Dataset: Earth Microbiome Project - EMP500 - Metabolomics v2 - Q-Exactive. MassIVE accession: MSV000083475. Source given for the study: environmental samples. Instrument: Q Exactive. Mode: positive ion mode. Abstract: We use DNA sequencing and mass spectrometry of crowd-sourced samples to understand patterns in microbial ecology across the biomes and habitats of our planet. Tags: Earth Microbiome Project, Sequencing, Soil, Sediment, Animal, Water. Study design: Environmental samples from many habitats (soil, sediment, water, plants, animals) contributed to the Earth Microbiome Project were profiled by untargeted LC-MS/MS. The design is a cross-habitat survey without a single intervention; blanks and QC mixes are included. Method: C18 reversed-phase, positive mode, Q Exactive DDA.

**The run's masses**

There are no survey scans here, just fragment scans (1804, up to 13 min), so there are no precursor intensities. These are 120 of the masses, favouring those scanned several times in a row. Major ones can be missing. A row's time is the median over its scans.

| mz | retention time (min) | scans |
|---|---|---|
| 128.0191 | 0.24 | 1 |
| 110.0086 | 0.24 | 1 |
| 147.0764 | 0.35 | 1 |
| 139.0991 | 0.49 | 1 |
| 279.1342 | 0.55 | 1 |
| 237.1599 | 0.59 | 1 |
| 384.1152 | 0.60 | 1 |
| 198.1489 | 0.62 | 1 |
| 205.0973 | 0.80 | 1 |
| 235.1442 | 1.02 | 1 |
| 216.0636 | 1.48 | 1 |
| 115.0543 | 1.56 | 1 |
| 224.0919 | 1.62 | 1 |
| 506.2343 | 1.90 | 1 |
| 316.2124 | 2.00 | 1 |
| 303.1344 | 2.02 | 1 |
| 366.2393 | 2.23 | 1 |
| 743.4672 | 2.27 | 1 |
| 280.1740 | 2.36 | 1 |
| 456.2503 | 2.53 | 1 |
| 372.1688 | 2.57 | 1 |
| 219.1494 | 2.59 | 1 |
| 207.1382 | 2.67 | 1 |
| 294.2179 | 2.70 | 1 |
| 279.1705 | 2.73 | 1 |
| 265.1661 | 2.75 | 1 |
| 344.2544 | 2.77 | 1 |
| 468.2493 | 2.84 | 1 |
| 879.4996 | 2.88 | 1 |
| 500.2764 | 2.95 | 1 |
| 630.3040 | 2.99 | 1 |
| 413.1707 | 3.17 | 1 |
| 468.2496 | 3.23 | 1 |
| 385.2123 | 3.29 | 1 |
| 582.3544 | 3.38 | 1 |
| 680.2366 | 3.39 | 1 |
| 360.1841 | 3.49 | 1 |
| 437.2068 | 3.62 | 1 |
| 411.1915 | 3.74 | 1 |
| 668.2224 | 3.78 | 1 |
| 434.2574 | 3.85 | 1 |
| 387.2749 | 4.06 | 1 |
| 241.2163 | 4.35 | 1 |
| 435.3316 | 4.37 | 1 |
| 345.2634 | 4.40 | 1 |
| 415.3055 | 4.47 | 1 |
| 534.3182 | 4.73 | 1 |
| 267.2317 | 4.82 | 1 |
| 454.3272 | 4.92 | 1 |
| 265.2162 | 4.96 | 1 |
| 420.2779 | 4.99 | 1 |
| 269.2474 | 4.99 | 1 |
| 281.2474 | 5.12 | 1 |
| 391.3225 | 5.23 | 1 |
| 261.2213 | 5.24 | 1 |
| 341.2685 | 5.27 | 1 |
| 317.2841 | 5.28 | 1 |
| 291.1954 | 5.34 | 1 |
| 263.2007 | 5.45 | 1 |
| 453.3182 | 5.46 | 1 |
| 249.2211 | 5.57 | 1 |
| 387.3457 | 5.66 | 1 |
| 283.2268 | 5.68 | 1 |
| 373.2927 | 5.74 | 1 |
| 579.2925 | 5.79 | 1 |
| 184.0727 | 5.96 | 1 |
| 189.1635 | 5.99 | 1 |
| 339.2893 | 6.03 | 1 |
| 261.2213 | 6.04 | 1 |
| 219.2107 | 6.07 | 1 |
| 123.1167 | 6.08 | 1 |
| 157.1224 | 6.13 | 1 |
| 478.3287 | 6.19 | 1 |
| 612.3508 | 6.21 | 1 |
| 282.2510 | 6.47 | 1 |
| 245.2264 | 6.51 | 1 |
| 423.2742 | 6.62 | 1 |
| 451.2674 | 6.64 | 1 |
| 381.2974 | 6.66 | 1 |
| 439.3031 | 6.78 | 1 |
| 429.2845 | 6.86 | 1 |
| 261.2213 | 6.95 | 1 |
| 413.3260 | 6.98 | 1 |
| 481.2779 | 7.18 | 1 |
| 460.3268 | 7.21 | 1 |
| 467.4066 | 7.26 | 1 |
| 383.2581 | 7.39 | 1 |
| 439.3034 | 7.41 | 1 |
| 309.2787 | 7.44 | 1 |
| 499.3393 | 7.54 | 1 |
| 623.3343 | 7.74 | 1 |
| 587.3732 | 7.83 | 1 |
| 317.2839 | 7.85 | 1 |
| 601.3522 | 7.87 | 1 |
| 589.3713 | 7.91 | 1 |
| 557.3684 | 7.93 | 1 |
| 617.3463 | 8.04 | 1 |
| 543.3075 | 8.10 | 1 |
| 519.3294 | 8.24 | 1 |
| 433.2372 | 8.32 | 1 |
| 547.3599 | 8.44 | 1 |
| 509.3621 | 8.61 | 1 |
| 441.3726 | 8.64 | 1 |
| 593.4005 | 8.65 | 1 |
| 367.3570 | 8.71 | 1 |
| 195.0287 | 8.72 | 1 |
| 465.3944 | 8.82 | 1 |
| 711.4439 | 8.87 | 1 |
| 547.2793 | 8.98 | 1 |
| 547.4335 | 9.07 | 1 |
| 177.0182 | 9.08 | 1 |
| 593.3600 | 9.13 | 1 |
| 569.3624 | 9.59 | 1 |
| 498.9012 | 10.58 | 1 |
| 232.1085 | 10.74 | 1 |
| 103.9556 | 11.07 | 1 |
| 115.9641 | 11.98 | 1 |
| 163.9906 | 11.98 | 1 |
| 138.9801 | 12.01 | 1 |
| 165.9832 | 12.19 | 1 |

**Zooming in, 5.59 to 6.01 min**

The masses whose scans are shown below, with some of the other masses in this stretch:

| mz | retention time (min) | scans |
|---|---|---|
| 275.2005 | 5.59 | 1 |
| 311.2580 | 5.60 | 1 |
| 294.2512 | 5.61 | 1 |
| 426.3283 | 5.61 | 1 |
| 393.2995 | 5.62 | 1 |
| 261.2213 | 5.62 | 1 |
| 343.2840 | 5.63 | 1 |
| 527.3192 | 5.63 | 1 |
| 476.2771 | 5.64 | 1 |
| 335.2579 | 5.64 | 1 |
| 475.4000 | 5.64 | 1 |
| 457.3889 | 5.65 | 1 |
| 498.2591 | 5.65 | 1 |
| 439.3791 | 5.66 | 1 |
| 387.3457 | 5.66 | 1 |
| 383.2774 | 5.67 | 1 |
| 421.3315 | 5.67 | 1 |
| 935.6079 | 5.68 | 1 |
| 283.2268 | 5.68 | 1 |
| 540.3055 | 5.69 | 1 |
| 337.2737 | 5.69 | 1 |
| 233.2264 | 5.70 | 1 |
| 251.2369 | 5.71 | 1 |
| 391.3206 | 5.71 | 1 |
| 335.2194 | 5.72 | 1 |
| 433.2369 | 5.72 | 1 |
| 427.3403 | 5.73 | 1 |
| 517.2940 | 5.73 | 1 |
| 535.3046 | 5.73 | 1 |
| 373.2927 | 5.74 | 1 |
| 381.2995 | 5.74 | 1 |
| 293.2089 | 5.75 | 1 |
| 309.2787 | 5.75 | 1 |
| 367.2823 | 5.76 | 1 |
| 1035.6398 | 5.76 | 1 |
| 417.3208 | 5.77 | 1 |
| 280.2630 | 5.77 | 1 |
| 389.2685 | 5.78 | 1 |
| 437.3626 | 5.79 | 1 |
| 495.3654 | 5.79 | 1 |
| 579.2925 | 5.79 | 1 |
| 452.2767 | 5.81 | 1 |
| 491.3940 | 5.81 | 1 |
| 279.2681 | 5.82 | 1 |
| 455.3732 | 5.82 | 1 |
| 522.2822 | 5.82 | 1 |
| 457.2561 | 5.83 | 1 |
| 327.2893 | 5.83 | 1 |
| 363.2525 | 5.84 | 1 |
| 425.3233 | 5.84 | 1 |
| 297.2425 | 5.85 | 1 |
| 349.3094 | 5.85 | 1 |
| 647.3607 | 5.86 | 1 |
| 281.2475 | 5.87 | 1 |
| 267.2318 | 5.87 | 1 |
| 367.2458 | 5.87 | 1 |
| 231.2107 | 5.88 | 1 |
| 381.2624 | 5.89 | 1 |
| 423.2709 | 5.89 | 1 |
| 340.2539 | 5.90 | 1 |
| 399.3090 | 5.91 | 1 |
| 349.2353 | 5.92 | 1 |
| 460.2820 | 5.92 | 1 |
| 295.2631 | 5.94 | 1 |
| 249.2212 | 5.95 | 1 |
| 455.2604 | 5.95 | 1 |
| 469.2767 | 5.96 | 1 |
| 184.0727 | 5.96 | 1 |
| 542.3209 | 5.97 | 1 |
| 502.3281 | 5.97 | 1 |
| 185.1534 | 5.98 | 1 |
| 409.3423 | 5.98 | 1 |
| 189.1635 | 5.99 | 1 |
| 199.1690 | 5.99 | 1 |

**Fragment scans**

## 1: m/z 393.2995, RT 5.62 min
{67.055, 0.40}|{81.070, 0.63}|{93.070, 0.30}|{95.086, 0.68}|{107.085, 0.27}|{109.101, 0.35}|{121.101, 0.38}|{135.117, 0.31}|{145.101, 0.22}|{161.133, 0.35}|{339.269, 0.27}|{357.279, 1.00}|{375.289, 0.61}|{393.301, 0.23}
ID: The ion is C24H41O4+.
Annotated peaks: 393.301: C24H41O4+ (precursor); 375.289: C24H39O3+; 357.279: C24H37O2+; 339.269: C24H35O+; 161.133: C12H17+; 145.101: C11H13+; 109.101: C8H13+; 107.085: C8H11+; 95.086: C7H11+; 93.070: C7H9+; 81.070: C6H9+; 67.055: C5H7+

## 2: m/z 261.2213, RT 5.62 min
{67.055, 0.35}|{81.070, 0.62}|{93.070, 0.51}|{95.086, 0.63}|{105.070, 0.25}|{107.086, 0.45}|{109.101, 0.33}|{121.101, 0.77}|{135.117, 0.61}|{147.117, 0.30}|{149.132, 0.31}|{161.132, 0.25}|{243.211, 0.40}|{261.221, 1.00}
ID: The ion is C18H29O+.
Annotated peaks: 261.221: C18H29O+ (precursor); 243.211: C18H27+; 161.132: C12H17+; 149.132: C11H17+; 147.117: C11H15+; 109.101: C8H13+; 107.086: C8H11+; 105.070: C8H9+; 95.086: C7H11+; 93.070: C7H9+; 81.070: C6H9+; 67.055: C5H7+

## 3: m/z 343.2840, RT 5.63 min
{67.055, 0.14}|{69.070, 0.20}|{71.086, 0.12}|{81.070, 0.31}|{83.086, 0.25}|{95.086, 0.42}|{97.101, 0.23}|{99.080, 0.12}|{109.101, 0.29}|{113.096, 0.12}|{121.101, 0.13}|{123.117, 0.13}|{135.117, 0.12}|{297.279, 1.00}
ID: C20H39O4+; most likely C20H38O4 as [M+H]+. No structure assigned.
Annotated peaks: 297.279: C19H37O2+; 123.117: C9H15+; 113.096: C7H13O+; 109.101: C8H13+; 99.080: C6H11O+; 97.101: C7H13+; 95.086: C7H11+; 83.086: C6H11+; 81.070: C6H9+; 71.086: C5H11+; 69.070: C5H9+; 67.055: C5H7+

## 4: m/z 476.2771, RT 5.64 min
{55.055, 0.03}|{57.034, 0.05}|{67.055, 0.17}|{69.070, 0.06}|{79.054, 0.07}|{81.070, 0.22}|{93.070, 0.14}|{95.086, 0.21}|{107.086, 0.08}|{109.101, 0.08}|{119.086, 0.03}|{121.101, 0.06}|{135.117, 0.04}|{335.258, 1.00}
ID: Level 3: LPE 18:3 | C23H42NO7P | [M+H]+.
Annotated peaks: 335.258: C21H35O3+; 109.101: C8H13+; 107.086: C8H11+; 95.086: C7H11+; 93.070: C7H9+; 81.070: C6H9+; 79.054: C6H7+; 69.070: C5H9+; 67.055: C5H7+; 57.034: C3H5O+

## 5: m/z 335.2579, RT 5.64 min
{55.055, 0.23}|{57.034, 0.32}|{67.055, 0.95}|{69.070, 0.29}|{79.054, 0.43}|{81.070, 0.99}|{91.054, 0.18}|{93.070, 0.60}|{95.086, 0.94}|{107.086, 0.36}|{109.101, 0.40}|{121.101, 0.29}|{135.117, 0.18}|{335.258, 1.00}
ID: The ion is C21H35O3+. May be an in-source fragment.
Annotated peaks: 335.258: C21H35O3+ (precursor); 109.101: C8H13+; 107.086: C8H11+; 95.086: C7H11+; 93.070: C7H9+; 91.054: C7H7+; 81.070: C6H9+; 79.054: C6H7+; 69.070: C5H9+; 67.055: C5H7+; 57.034: C3H5O+; 55.055: C4H7+

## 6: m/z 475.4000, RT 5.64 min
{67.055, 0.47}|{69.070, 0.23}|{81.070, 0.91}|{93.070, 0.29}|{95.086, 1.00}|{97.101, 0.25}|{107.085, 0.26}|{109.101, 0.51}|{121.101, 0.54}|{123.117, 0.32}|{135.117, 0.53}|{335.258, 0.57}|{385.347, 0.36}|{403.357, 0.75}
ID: Ranked ion formulas (unconfirmed): C27H55O6+ 0.63. Top candidate: [M+H]+ of C27H54O6. Assuming C27H55O6+: peaks explained: 403.357 C27H47O2+, 385.347 C27H45O+, 123.117 C9H15+, 109.101 C8H13+, 107.085 C8H11+, 97.101 C7H13+, 95.086 C7H11+, 93.070 C7H9+, 81.070 C6H9+, 69.070 C5H9+, 67.055 C5H7+. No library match.

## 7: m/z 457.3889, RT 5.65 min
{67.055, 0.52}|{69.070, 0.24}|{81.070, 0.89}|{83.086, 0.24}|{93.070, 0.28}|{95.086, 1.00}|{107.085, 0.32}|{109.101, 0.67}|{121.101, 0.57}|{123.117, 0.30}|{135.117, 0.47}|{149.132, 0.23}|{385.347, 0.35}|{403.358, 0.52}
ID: The ion is C27H53O5+. Another ion of the same compound would help confirm this.
Annotated peaks: 403.358: C27H47O2+; 385.347: C27H45O+; 149.132: C11H17+; 123.117: C9H15+; 109.101: C8H13+; 107.085: C8H11+; 95.086: C7H11+; 93.070: C7H9+; 83.086: C6H11+; 81.070: C6H9+; 69.070: C5H9+; 67.055: C5H7+

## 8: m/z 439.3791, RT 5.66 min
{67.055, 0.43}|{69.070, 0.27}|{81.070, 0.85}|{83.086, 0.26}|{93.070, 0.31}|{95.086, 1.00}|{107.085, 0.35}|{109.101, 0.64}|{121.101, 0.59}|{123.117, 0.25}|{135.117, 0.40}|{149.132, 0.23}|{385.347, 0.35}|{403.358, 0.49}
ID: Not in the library, but it fragments like MG 24:1 offset by -2.0157 = -H2. Ion C27H51O4+, neutral C27H50O4. Probably two fewer hydrogens (one more ring or double bond); the site is not known. Treat the relationship as a lead only.
Annotated peaks: 149.132: C11H17+; 123.117: C9H15+; 109.101: C8H13+; 107.085: C8H11+; 95.086: C7H11+; 93.070: C7H9+; 83.086: C6H11+; 81.070: C6H9+; 69.070: C5H9+; 67.055: C5H7+

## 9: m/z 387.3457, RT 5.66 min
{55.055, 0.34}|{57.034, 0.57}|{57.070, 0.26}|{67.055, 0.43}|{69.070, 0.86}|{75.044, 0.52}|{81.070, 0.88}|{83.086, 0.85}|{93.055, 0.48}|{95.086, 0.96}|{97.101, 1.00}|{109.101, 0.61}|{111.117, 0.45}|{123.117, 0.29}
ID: Level 3: related to MG 24:1, with -C4H6 (-54.0470 Da). That gives C23H46O4 ([M+H]+). The scaffold is a hypothesis.
Annotated peaks: 123.117: C9H15+; 111.117: C8H15+; 109.101: C8H13+; 97.101: C7H13+; 95.086: C7H11+; 83.086: C6H11+; 81.070: C6H9+; 69.070: C5H9+; 67.055: C5H7+; 57.070: C4H9+; 57.034: C3H5O+; 55.055: C4H7+

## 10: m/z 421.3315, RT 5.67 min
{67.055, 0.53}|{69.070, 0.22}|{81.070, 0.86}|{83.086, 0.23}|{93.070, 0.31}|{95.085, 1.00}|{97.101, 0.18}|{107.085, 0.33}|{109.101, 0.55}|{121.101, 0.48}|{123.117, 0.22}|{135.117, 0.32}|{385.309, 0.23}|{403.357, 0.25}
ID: The ion is C26H45O4+.
Annotated peaks: 385.309: C26H41O2+; 123.117: C9H15+; 109.101: C8H13+; 107.085: C8H11+; 97.101: C7H13+; 95.085: C7H11+; 93.070: C7H9+; 83.086: C6H11+; 81.070: C6H9+; 69.070: C5H9+; 67.055: C5H7+

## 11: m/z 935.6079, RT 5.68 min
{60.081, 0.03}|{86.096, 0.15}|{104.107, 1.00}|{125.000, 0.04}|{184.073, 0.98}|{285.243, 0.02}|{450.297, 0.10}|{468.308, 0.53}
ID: The ion is C44H93N2O14P2+. Likely class: Glycerophospholipids.
Annotated peaks: 468.308: C22H47NO7P+; 450.297: C22H45NO6P+; 184.073: C5H15NO4P+; 104.107: C5H14NO+; 86.096: C5H12N+

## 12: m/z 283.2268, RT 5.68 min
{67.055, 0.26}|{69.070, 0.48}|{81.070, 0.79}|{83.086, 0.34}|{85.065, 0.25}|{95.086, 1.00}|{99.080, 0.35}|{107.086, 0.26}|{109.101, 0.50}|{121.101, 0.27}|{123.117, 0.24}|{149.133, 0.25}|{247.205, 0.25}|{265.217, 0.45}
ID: The ion is C17H31O3+.
Annotated peaks: 265.217: C17H29O2+; 247.205: C17H27O+; 149.133: C11H17+; 123.117: C9H15+; 109.101: C8H13+; 107.086: C8H11+; 99.080: C6H11O+; 95.086: C7H11+; 85.065: C5H9O+; 83.086: C6H11+; 81.070: C6H9+; 69.070: C5H9+; 67.055: C5H7+

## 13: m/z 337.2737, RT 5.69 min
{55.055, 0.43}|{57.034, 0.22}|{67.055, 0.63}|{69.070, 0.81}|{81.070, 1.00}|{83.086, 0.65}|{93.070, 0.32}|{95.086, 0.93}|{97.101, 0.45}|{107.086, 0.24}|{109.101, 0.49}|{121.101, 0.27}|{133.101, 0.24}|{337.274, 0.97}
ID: The ion is C21H37O3+.
Annotated peaks: 337.274: C21H37O3+ (precursor); 133.101: C10H13+; 109.101: C8H13+; 107.086: C8H11+; 97.101: C7H13+; 95.086: C7H11+; 93.070: C7H9+; 83.086: C6H11+; 81.070: C6H9+; 69.070: C5H9+; 67.055: C5H7+; 57.034: C3H5O+; 55.055: C4H7+

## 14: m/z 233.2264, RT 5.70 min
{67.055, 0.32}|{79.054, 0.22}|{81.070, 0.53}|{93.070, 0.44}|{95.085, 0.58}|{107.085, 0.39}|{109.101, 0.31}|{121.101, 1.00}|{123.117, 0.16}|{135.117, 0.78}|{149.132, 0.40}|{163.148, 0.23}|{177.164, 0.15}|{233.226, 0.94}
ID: The ion is C17H29+.
Annotated peaks: 233.226: C17H29+ (precursor); 177.164: C13H21+; 163.148: C12H19+; 149.132: C11H17+; 123.117: C9H15+; 109.101: C8H13+; 107.085: C8H11+; 95.085: C7H11+; 93.070: C7H9+; 81.070: C6H9+; 79.054: C6H7+; 67.055: C5H7+

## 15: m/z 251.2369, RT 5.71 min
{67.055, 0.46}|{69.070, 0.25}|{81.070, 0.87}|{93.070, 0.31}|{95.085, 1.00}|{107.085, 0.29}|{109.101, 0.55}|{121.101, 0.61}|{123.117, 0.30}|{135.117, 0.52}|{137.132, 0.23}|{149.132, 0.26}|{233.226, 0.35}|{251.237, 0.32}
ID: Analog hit: FA 18:1 | [M+H-H2O]+ | delta -14.0157 | -CH2. That gives C17H31O+.
Annotated peaks: 251.237: C17H31O+ (precursor); 233.226: C17H29+; 149.132: C11H17+; 137.132: C10H17+; 123.117: C9H15+; 109.101: C8H13+; 107.085: C8H11+; 95.085: C7H11+; 93.070: C7H9+; 81.070: C6H9+; 69.070: C5H9+; 67.055: C5H7+

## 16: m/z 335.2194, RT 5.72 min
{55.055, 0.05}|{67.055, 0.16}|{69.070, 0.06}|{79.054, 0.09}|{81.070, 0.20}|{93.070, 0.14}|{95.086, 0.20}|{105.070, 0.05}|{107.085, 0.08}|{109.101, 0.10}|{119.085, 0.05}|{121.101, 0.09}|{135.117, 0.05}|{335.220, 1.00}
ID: C18H32NaO4+; most likely C18H32O4 as [M+Na]+. No structure assigned.
Annotated peaks: 335.220: C18H32NaO4+ (precursor); 119.085: C9H11+; 109.101: C8H13+; 107.085: C8H11+; 105.070: C8H9+; 95.086: C7H11+; 93.070: C7H9+; 81.070: C6H9+; 79.054: C6H7+; 69.070: C5H9+; 67.055: C5H7+; 55.055: C4H7+

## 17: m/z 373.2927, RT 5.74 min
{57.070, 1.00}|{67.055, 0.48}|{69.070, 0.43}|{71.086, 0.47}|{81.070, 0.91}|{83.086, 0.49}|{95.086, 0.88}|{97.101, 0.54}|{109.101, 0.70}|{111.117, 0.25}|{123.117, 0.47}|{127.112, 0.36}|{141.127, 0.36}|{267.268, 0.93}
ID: Fragments with one fitting formula: 141.127 C9H17O+, 127.112 C8H15O+, 123.117 C9H15+, 111.117 C8H15+, 109.101 C8H13+, 97.101 C7H13+, 95.086 C7H11+, 83.086 C6H11+, 81.070 C6H9+, 71.086 C5H11+, 69.070 C5H9+, 67.055 C5H7+, 57.070 C4H9+. Formula: undetermined. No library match.

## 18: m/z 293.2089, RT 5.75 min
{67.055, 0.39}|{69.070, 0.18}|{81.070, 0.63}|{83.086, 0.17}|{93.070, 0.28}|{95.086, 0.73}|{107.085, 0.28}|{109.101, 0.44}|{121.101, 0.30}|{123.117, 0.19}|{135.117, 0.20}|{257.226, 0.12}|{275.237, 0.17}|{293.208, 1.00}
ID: Level 4: C16H30O3 | [M+Na]+.
Annotated peaks: 293.208: C16H30NaO3+ (precursor); 123.117: C9H15+; 109.101: C8H13+; 107.085: C8H11+; 95.086: C7H11+; 93.070: C7H9+; 83.086: C6H11+; 81.070: C6H9+; 69.070: C5H9+; 67.055: C5H7+

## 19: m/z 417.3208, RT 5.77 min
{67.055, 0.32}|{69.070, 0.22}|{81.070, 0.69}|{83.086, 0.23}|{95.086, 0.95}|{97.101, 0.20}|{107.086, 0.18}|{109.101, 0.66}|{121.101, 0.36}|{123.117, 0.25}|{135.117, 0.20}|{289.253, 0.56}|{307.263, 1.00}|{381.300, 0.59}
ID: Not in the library, but it fragments like MG 16:1 offset by +88.0524 = +C4H8O2. Likely C23H44O6, observed as [M+H]+. The formula is firmer than the structure.
Annotated peaks: 307.263: C20H35O2+; 123.117: C9H15+; 109.101: C8H13+; 107.086: C8H11+; 97.101: C7H13+; 95.086: C7H11+; 83.086: C6H11+; 81.070: C6H9+; 69.070: C5H9+; 67.055: C5H7+

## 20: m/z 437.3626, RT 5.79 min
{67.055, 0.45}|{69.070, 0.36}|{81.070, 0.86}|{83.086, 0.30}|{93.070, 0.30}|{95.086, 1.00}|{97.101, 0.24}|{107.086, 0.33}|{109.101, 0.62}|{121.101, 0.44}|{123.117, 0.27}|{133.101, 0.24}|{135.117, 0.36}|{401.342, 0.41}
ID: The ion is C27H49O4+.
Annotated peaks: 401.342: C27H45O2+; 133.101: C10H13+; 123.117: C9H15+; 109.101: C8H13+; 107.086: C8H11+; 97.101: C7H13+; 95.086: C7H11+; 93.070: C7H9+; 83.086: C6H11+; 81.070: C6H9+; 69.070: C5H9+; 67.055: C5H7+

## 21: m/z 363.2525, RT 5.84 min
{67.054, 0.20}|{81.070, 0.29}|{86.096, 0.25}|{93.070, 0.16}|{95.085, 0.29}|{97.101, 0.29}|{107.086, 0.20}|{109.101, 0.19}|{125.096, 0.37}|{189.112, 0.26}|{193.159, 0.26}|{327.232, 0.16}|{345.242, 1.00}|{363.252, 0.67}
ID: Precursor loses H2O to 345.242, 2 H2O to 327.232. Fragments with one fitting formula: 125.096 C8H13O+, 109.101 C8H13+, 107.086 C8H11+, 97.101 C7H13+, 95.085 C7H11+, 93.070 C7H9+, 86.096 C5H12N+, 81.070 C6H9+, 67.054 C5H7+. Commonly read as 86.096 (leucine or isoleucine immonium), though other structures fit. Formula: undetermined. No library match.

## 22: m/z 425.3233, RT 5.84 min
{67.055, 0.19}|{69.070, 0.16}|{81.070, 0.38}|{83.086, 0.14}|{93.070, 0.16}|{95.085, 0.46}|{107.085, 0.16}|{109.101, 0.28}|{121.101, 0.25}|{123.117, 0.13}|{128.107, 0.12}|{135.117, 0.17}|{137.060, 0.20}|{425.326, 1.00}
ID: Fragments with one fitting formula: 128.107 C7H14NO+, 123.117 C9H15+, 109.101 C8H13+, 107.085 C8H11+, 95.085 C7H11+, 93.070 C7H9+, 83.086 C6H11+, 81.070 C6H9+, 69.070 C5H9+, 67.055 C5H7+. Formula: undetermined. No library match.

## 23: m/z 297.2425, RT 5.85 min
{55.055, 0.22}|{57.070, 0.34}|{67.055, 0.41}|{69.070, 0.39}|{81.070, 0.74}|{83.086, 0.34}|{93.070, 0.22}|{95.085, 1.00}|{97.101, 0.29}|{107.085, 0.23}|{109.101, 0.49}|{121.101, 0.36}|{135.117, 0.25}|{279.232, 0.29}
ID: Tentatively the lipid FA 18:1;O2 (C18H34O4, [M+H-H2O]+).
Annotated peaks: 279.232: C18H31O2+; 109.101: C8H13+; 107.085: C8H11+; 97.101: C7H13+; 95.085: C7H11+; 93.070: C7H9+; 83.086: C6H11+; 81.070: C6H9+; 69.070: C5H9+; 67.055: C5H7+; 57.070: C4H9+; 55.055: C4H7+

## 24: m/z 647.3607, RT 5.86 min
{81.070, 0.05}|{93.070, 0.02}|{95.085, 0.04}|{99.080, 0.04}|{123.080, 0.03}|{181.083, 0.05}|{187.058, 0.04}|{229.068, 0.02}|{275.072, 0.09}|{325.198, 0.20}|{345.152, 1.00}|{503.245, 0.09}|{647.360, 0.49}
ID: Fragments with one fitting formula: 81.070 C6H9+. Formula: undetermined. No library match.

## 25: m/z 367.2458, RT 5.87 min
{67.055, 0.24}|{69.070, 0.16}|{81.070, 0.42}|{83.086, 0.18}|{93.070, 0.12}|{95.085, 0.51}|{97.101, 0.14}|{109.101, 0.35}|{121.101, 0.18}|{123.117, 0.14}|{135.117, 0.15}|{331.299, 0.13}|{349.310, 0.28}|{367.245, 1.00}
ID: Ion formula probably C19H36NaO5+.
Annotated peaks: 367.245: C19H36NaO5+ (precursor); 123.117: C9H15+; 109.101: C8H13+; 97.101: C7H13+; 95.085: C7H11+; 93.070: C7H9+; 83.086: C6H11+; 81.070: C6H9+; 69.070: C5H9+; 67.055: C5H7+

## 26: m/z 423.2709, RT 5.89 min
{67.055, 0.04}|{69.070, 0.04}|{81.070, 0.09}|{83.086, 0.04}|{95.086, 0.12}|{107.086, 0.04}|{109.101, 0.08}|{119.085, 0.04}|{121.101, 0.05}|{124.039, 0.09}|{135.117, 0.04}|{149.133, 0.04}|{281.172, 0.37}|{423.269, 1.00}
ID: Fragments with one fitting formula: 149.133 C11H17+, 124.039 C6H6NO2+, 119.085 C9H11+, 109.101 C8H13+, 107.086 C8H11+, 95.086 C7H11+, 83.086 C6H11+, 81.070 C6H9+, 69.070 C5H9+, 67.055 C5H7+. Formula: undetermined. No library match.

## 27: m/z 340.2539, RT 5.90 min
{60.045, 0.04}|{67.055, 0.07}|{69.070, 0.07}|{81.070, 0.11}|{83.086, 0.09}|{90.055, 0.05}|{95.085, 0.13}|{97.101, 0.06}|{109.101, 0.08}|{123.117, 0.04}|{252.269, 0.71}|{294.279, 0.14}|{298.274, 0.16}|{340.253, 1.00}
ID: Fragments with one fitting formula: 123.117 C9H15+, 109.101 C8H13+, 97.101 C7H13+, 95.085 C7H11+, 90.055 C3H8NO2+, 83.086 C6H11+, 81.070 C6H9+, 69.070 C5H9+, 67.055 C5H7+, 60.045 C2H6NO+. Formula: undetermined. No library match.

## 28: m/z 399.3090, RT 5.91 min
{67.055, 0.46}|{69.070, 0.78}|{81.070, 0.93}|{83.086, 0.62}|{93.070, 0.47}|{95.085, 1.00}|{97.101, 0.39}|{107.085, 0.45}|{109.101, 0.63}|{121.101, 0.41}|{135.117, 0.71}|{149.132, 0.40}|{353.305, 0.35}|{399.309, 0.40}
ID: Fragments with one fitting formula: 149.132 C11H17+, 109.101 C8H13+, 107.085 C8H11+, 97.101 C7H13+, 95.085 C7H11+, 93.070 C7H9+, 83.086 C6H11+, 81.070 C6H9+, 69.070 C5H9+, 67.055 C5H7+. Formula: undetermined. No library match.

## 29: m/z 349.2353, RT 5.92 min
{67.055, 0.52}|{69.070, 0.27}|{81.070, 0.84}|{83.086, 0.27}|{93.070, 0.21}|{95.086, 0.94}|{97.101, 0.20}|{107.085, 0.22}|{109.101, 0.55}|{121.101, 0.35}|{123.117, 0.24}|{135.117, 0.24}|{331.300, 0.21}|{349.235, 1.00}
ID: C19H34NaO4+; most likely C19H34O4 as [M+Na]+. No structure assigned.
Annotated peaks: 349.235: C19H34NaO4+ (precursor); 123.117: C9H15+; 109.101: C8H13+; 107.085: C8H11+; 97.101: C7H13+; 95.086: C7H11+; 93.070: C7H9+; 83.086: C6H11+; 81.070: C6H9+; 69.070: C5H9+; 67.055: C5H7+

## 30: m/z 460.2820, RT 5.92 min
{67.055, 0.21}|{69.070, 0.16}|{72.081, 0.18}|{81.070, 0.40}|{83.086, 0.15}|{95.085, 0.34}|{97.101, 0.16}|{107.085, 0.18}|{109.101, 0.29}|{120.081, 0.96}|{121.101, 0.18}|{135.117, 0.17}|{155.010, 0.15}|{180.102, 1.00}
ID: Tentatively the lipid LPE O-18:4 (C23H42NO6P, [M+H]+). This scan alone may not settle the call.
Annotated peaks: 180.102: C10H14NO2+; 155.010: C3H8O5P+; 120.081: C8H10N+; 109.101: C8H13+; 107.085: C8H11+; 97.101: C7H13+; 95.085: C7H11+; 83.086: C6H11+; 81.070: C6H9+; 72.081: C4H10N+; 69.070: C5H9+; 67.055: C5H7+

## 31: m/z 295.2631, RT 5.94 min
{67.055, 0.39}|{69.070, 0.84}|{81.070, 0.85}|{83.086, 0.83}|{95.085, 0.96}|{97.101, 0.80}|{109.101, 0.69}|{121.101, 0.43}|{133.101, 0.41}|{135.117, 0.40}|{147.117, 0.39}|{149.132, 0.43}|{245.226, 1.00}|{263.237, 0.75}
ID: Tentatively the lipid FA 18:1;O methyl ester (C19H36O3, [M+H-H2O]+).
Annotated peaks: 263.237: C18H31O+; 245.226: C18H29+; 149.132: C11H17+; 147.117: C11H15+; 133.101: C10H13+; 109.101: C8H13+; 97.101: C7H13+; 95.085: C7H11+; 83.086: C6H11+; 81.070: C6H9+; 69.070: C5H9+; 67.055: C5H7+

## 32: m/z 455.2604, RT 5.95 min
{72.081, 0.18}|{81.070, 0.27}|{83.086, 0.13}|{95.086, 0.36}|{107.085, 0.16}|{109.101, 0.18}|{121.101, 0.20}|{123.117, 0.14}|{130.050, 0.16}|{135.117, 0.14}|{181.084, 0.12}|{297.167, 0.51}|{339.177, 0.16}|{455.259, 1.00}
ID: Fragments with one fitting formula: 130.050 C5H8NO3+, 123.117 C9H15+, 109.101 C8H13+, 107.085 C8H11+, 95.086 C7H11+, 83.086 C6H11+, 81.070 C6H9+, 72.081 C4H10N+. Formula: undetermined. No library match.

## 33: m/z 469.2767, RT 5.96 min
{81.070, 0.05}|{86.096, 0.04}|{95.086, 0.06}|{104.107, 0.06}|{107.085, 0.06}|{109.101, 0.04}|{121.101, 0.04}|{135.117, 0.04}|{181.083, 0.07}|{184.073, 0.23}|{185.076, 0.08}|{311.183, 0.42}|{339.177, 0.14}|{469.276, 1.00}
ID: Fragments with one fitting formula: 109.101 C8H13+, 107.085 C8H11+, 104.107 C5H14NO+, 95.086 C7H11+, 86.096 C5H12N+, 81.070 C6H9+. Formula: undetermined. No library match.

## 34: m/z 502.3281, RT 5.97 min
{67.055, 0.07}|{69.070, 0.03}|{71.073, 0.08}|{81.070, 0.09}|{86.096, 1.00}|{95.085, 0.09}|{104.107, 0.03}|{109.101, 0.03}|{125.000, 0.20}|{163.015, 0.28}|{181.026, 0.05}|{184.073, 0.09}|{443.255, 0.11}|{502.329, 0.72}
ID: C26H49NO6P+; most likely C26H48NO6P as [M+H]+. No structure assigned. Likely class: Glycerophospholipids.
Annotated peaks: 502.329: C26H49NO6P+ (precursor); 443.255: C23H40O6P+; 184.073: C5H15NO4P+; 181.026: C5H10O5P+; 163.015: C5H8O4P+; 125.000: C2H6O4P+; 95.085: C7H11+; 86.096: C5H12N+; 81.070: C6H9+; 67.055: C5H7+

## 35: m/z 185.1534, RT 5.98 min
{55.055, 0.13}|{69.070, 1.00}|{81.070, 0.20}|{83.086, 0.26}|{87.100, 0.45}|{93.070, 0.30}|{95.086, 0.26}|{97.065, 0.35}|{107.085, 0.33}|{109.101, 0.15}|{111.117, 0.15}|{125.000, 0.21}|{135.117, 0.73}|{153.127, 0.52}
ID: The ion is C11H21O2+.
Annotated peaks: 153.127: C10H17O+; 111.117: C8H15+; 109.101: C8H13+; 107.085: C8H11+; 97.065: C6H9O+; 95.086: C7H11+; 93.070: C7H9+; 83.086: C6H11+; 81.070: C6H9+; 69.070: C5H9+; 55.055: C4H7+

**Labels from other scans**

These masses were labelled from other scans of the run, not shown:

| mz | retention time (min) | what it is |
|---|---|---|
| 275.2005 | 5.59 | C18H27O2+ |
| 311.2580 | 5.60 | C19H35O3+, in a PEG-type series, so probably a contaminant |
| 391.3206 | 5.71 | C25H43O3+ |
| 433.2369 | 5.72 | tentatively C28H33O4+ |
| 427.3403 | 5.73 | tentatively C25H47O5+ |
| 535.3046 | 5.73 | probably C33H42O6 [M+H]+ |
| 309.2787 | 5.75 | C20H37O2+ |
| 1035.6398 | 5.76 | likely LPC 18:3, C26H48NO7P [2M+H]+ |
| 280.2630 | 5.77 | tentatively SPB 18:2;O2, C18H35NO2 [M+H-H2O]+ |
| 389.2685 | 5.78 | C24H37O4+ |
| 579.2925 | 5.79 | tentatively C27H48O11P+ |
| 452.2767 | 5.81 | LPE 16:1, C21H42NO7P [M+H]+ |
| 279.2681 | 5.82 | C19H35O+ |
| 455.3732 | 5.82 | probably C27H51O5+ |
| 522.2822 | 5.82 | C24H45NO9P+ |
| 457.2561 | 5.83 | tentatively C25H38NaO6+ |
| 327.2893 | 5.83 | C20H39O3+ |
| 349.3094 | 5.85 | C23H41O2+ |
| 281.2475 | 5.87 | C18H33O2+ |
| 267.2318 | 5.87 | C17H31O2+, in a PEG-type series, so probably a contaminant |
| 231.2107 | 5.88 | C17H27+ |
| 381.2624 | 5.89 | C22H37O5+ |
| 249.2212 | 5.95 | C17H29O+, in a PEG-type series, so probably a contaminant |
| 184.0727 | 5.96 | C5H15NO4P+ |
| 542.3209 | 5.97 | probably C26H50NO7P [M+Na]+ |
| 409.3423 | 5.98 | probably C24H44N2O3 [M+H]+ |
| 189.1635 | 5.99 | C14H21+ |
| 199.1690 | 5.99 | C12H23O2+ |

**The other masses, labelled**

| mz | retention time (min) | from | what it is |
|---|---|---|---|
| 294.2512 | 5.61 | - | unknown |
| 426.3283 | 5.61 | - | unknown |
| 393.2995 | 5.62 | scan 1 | C24H41O4+ |
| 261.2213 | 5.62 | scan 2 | C18H29O+ |
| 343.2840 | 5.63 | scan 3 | probably C20H38O4 [M+H]+ |
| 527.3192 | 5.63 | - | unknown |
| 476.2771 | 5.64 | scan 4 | LPE 18:3, C23H42NO7P [M+H]+ |
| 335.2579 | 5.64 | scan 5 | C21H35O3+ |
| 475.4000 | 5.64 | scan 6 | unknown |
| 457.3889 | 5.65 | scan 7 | probably C27H53O5+ |
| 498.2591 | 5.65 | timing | probably [M+Na]+ of the molecule that gives 476.2771 (LPE 18:3) |
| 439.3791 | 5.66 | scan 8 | C27H51O4+ |
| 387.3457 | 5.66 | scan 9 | probably C23H46O4 [M+H]+ |
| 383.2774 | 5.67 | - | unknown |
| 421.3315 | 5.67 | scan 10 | C26H45O4+ |
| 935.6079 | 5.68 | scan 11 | C44H93N2O14P2+ |
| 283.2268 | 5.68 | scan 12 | C17H31O3+ |
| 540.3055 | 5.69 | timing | probably [M+Na]+ of the molecule that gives 1035.6398 (likely LPC 18:3) |
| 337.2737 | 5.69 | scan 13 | C21H37O3+, in a PEG-type series, so probably a contaminant |
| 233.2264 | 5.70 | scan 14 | C17H29+, in a PEG-type series, so probably a contaminant |
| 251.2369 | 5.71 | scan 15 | C17H31O+ |
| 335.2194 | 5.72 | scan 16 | probably C18H32O4 [M+Na]+ |
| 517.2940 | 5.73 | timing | probably [M+H-H2O]+ of the molecule that gives 535.3046 (C33H42O6) |
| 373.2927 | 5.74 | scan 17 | unknown |
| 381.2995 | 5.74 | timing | probably [M+H-2H2O]+ of the molecule that gives 417.3208 (C23H44O6) |
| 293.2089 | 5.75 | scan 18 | probably C16H30O3 [M+Na]+ |
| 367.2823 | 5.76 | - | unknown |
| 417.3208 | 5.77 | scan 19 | probably C23H44O6 [M+H]+ |
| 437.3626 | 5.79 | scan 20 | C27H49O4+ |
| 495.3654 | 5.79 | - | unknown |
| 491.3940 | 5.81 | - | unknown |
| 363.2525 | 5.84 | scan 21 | unknown |
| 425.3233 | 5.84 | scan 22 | unknown |
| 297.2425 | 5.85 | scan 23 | tentatively FA 18:1;O2, C18H34O4 [M+H-H2O]+ |
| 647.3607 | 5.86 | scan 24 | unknown |
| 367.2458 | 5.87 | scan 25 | tentatively C19H36NaO5+ |
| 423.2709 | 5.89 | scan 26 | unknown |
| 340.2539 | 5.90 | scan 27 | unknown |
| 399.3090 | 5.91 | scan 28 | unknown |
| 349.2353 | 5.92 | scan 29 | probably C19H34O4 [M+Na]+ |
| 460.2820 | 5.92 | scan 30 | tentatively LPE O-18:4, C23H42NO6P [M+H]+ |
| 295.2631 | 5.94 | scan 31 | tentatively FA 18:1;O methyl ester, C19H36O3 [M+H-H2O]+ |
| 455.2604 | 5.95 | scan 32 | unknown |
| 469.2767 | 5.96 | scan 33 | unknown |
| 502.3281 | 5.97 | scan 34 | probably C26H48NO6P [M+H]+ |
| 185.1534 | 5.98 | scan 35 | C11H21O2+ |

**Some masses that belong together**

- At 5.64 min, 2 masses probably come from one molecule, LPE 18:3 (C23H42NO7P): 476.2771 [M+H]+ and 498.2591 [M+Na]+.
- At 5.73 min, 2 masses probably come from one molecule, C33H42O6: 535.3046 [M+H]+ and 517.2940 [M+H-H2O]+.
- At 5.76 min, 2 masses probably come from one molecule, likely LPC 18:3 (C26H48NO7P): 1035.6398 [2M+H]+ and 540.3055 [M+Na]+.
- At 5.77 min, 2 masses probably come from one molecule, C23H44O6: 417.3208 [M+H]+ and 381.2995 [M+H-2H2O]+.